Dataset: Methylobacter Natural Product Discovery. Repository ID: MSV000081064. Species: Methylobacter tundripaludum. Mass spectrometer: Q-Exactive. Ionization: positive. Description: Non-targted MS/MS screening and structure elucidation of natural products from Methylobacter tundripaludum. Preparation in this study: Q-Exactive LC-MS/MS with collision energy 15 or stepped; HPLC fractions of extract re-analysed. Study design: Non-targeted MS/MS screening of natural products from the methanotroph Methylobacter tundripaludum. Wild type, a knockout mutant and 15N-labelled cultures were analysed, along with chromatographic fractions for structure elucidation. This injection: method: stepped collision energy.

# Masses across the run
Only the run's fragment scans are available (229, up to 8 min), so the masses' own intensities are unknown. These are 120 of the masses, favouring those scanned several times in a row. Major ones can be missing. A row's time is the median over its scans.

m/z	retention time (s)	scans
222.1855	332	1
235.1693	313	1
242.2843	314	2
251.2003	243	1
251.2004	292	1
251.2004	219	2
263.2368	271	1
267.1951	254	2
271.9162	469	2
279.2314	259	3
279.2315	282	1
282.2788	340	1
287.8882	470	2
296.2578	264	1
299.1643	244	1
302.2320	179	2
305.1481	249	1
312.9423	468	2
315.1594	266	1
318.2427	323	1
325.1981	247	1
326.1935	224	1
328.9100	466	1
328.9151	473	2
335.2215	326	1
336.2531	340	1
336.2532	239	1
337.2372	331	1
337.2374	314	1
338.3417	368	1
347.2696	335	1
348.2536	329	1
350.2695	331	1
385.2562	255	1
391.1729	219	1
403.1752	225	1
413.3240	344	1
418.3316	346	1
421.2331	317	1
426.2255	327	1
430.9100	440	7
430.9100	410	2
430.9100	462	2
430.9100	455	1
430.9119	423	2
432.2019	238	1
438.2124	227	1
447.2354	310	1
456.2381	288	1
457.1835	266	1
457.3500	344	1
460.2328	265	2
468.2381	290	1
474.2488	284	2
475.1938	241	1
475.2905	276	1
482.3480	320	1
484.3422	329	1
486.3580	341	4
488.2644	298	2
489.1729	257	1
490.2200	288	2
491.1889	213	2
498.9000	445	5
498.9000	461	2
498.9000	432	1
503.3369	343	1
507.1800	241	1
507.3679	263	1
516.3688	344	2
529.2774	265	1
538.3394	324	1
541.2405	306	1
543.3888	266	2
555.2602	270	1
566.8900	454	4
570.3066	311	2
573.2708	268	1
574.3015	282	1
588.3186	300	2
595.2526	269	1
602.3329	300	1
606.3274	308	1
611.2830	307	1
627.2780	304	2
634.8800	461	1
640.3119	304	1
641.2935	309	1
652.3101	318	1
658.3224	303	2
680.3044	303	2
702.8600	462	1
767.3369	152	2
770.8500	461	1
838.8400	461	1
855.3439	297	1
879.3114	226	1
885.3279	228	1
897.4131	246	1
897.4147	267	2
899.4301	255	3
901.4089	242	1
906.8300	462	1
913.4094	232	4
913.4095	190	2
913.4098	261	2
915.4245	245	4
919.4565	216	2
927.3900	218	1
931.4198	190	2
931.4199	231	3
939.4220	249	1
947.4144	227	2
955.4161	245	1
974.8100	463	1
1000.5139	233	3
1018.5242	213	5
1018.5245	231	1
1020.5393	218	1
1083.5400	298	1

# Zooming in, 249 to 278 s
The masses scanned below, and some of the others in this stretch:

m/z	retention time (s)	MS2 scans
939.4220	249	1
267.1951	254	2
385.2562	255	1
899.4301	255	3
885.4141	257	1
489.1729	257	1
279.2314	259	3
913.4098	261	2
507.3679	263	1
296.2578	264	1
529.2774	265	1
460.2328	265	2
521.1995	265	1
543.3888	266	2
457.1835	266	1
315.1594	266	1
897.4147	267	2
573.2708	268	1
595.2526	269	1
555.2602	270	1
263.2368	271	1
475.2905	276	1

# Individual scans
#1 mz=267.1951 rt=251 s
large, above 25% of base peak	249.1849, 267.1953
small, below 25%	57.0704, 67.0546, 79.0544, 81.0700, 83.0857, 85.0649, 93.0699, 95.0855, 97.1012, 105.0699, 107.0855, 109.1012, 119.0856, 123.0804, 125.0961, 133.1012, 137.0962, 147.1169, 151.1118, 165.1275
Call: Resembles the [M+H-2H2O]+ spectrum of FA 18:2;O3 (m/z 293.2111); the precursor differs by -C2H2. Ion formula C16H27O3+. The link is tentative.

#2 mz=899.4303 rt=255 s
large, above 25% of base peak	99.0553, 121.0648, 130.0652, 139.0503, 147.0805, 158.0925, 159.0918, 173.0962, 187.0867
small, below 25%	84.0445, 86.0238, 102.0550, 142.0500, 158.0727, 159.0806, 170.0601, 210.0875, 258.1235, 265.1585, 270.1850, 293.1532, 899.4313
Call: Ion formula probably C46H59N8O11+. Estimated probability 0.56.

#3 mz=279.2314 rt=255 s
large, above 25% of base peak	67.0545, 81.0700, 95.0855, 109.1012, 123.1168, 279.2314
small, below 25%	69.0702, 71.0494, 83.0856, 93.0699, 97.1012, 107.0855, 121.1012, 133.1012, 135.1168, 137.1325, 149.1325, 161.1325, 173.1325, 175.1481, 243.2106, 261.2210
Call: Ion formula C18H31O2+; adduct and structure open. Estimated probability 1.00.

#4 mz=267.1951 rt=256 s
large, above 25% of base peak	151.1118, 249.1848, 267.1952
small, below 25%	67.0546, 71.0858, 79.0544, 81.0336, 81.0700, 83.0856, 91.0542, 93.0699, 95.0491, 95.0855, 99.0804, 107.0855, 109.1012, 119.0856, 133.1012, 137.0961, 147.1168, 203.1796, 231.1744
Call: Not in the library, but it fragments like FA 18:3;O offset by -28.0313 = -C2H4. Formula C16H26O3, [M+H]+. Most simply C2H4 fewer (chain two carbons shorter), position undetermined. The scaffold is a hypothesis.

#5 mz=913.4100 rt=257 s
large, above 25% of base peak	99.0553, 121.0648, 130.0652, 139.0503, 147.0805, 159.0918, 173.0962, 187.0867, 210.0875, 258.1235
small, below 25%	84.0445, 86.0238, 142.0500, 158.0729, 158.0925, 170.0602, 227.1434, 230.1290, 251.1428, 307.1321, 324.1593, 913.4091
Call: Ion formula probably C46H57N8O12+. Estimated probability 0.59.

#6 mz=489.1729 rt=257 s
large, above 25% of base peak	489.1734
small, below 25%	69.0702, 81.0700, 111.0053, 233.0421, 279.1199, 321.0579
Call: Ion C23H30NaO10+, likely [M+Na]+ of C23H30O10; structure open. Estimated probability 0.71.

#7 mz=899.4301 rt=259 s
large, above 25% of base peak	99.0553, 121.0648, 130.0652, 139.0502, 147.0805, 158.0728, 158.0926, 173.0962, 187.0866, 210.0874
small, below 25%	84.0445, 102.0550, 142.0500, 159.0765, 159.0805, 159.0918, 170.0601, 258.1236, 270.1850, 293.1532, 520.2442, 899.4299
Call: Ion formula probably C46H59N8O11+. Estimated probability 0.56.

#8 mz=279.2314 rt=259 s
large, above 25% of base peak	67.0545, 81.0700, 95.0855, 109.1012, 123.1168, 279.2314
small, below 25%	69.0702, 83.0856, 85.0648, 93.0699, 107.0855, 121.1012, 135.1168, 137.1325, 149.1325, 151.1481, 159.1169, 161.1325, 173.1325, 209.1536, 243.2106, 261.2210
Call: Ion formula C18H31O2+; adduct and structure open. Estimated probability 1.00.

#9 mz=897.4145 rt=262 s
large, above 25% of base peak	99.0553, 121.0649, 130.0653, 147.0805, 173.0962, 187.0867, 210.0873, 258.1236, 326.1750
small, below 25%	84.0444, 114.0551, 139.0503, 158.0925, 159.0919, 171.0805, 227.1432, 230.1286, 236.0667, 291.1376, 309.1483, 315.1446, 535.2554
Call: Ion formula probably C46H57N8O11+. Estimated probability 0.59.

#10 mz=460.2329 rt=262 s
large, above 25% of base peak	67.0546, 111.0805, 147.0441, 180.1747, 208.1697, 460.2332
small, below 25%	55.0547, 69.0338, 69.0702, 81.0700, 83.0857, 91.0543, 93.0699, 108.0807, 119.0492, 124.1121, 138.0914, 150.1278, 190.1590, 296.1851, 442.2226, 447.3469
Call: The ion is best explained as C25H34NO7+.

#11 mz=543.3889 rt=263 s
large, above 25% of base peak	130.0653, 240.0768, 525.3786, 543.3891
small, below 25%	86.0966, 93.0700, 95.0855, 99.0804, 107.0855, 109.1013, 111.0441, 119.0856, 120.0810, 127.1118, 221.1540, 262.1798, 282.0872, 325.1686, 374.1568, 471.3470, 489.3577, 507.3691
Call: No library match. Candidate ion formulas, none certain: C31H51N4O4+, score 0.25. Mass differences fit H2O to 525.3786, 2 H2O to 507.3691, 3 H2O to 489.3577. Low-mass fragments fit 130.0653 C9H8N+, 111.0441 C6H7O2+, 107.0855 C8H11+, 93.0700 C7H9+, 86.0966 C5H12N+. Commonly read as 130.0653 (indole methylene), 86.0966 (leucine or isoleucine immonium), though other structures fit.

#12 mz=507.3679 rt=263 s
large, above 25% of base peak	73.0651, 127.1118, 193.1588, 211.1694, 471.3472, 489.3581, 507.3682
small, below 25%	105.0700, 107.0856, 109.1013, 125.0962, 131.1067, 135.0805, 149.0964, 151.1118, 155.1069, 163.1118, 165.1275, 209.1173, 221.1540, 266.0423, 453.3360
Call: Ion formula probably C30H51O6+. Estimated probability 0.89.

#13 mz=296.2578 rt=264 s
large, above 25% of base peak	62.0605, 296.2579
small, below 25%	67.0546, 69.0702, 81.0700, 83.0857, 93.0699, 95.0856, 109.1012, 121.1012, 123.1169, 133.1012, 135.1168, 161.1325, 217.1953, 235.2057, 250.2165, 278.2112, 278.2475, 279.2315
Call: N-acylethanolamine; NAE 16:2; C18H33NO2; [M+H]+.

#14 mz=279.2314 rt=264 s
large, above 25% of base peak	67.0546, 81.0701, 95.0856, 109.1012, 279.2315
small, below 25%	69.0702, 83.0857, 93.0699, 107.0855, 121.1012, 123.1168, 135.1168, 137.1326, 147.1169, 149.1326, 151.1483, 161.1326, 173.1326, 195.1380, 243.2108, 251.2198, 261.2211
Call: Appears at about the same time as scan 13, and together they fit one molecule, C18H33NO2, as [M+H]+ there and [M+H-NH3]+ here. So this ion is probably C18H31O2+.

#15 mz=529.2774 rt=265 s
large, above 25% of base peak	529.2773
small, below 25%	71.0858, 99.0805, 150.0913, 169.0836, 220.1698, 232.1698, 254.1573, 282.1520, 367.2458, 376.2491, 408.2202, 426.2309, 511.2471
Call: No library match. Formula: undetermined. Low-mass fragments fit 99.0805 C6H11O+, 71.0858 C5H11+.

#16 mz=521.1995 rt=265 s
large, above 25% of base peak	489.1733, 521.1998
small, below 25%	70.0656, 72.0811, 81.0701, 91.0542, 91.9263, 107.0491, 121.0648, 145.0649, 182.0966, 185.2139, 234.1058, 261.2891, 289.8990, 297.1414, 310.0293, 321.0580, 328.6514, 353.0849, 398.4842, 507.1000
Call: Ion formula probably C24H34NaO11+. Estimated probability 0.76.

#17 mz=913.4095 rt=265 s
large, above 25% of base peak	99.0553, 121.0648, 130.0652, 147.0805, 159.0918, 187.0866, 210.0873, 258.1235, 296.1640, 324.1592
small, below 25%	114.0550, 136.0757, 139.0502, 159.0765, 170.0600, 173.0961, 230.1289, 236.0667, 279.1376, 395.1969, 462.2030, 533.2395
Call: Ion C46H57N8O12+, likely [M+H]+ of C46H56N8O12; structure open. Estimated probability 0.97.

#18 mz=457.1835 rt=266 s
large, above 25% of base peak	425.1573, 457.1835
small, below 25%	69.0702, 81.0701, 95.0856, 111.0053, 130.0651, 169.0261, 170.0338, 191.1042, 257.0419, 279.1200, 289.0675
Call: Ion C23H30NaO8+, likely [M+Na]+ of C23H30O8; structure open. Estimated probability 0.87.

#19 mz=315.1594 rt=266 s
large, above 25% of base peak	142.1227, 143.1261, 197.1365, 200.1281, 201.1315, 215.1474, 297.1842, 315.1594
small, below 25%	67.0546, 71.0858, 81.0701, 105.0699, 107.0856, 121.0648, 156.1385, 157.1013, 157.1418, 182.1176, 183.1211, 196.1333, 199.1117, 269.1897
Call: Ion formula probably C19H23O4+. Possibly formed in the source.

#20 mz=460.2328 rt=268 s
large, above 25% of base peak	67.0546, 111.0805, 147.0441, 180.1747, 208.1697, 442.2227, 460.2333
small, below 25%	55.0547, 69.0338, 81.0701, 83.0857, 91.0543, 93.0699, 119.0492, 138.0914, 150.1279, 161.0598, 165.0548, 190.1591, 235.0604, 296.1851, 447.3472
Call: Level 4: C25H34NO7+.

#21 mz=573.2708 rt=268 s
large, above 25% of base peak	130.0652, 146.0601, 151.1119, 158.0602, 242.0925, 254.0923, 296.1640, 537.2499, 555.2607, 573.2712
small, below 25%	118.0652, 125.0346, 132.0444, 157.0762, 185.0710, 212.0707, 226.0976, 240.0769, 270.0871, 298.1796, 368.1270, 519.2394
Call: Ion C32H37N4O6+, likely [M+H]+ of C32H36N4O6; structure open. Estimated probability 0.97.

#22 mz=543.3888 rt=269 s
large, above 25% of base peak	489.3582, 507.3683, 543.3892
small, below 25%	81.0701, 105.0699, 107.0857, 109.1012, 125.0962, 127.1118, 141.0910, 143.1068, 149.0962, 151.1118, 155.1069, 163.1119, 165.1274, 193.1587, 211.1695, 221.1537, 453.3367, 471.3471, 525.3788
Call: Ion formula probably C30H55O8+. Estimated probability 0.88.

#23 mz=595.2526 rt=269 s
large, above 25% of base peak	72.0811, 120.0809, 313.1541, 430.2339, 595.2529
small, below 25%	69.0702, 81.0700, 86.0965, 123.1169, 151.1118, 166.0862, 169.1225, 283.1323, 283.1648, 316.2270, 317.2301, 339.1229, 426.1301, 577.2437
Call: Elutes with scan 21, and the two masses fit one molecule, C32H36N4O6, as [M+H]+ there and [M+Na]+ here. The ion is then C32H36N4NaO6+.

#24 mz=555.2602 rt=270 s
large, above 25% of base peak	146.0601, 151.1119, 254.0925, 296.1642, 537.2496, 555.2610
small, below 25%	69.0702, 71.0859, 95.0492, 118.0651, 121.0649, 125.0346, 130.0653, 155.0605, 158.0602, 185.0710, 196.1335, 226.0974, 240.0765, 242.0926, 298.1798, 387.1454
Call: Elutes with scan 21, and together they fit one molecule, C32H36N4O6, as [M+H]+ there and [M+H-H2O]+ here. The ion is then C32H35N4O5+.

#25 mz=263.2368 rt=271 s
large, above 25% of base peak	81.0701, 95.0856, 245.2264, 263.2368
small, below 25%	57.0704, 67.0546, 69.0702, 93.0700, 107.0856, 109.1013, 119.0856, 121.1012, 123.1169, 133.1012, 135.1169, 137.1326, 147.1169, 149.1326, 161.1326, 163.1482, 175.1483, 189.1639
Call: Ion formula C18H31O+; adduct and structure open. Estimated probability 1.00.

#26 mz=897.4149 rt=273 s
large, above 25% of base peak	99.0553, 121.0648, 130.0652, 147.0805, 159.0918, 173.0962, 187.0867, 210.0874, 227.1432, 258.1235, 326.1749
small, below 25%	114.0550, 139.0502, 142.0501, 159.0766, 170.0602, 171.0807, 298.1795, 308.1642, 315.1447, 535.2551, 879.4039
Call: Ion formula probably C46H57N8O11+. Estimated probability 0.59.

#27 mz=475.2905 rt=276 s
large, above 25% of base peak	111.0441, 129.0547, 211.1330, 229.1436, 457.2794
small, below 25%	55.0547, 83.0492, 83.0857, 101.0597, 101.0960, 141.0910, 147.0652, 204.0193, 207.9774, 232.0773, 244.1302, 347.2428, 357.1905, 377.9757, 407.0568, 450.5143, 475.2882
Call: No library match. Candidate ion formulas, none certain: C24H43O9+, score 0.72; C25H39N4O5+, score 0.26. The first would be C24H42O9 as [M+H]+. Mass differences fit H2O to 457.2794. Low-mass fragments fit 129.0547 C6H9O3+, 111.0441 C6H7O2+, 101.0597 C5H9O2+, 83.0857 C6H11+, 55.0547 C4H7+.

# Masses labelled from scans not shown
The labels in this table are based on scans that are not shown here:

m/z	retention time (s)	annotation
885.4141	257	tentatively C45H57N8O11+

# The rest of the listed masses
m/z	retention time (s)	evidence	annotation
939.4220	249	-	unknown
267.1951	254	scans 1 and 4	probably C16H26O3 [M+H]+
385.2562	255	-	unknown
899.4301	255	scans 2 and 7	tentatively C46H59N8O11+
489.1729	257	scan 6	probably C23H30O10 [M+Na]+
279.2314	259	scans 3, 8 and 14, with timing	probably [M+H-NH3]+ of the molecule that gives 296.2578 (NAE 16:2)
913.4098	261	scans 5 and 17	probably C46H56N8O12 [M+H]+
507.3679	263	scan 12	tentatively C30H51O6+
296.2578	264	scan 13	NAE 16:2, C18H33NO2 [M+H]+
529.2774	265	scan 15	unknown
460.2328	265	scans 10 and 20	C25H34NO7+
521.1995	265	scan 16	tentatively C24H34NaO11+
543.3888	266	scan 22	tentatively C30H55O8+
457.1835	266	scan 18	probably C23H30O8 [M+Na]+
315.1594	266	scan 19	tentatively C19H23O4+
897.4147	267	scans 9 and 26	tentatively C46H57N8O11+
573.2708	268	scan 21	probably C32H36N4O6 [M+H]+
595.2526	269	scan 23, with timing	probably [M+Na]+ of the molecule that gives 573.2708 (C32H36N4O6)
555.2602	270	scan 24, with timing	probably [M+H-H2O]+ of the molecule that gives 573.2708 (C32H36N4O6)
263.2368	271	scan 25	C18H31O+
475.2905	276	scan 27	unknown

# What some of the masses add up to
- At 264 s, 2 masses probably come from one molecule, NAE 16:2 (C18H33NO2): 296.2578 [M+H]+ and 279.2314 [M+H-NH3]+.
- At 268 s, 3 masses probably come from one molecule, C32H36N4O6: 573.2708 [M+H]+, 595.2526 [M+Na]+ and 555.2602 [M+H-H2O]+.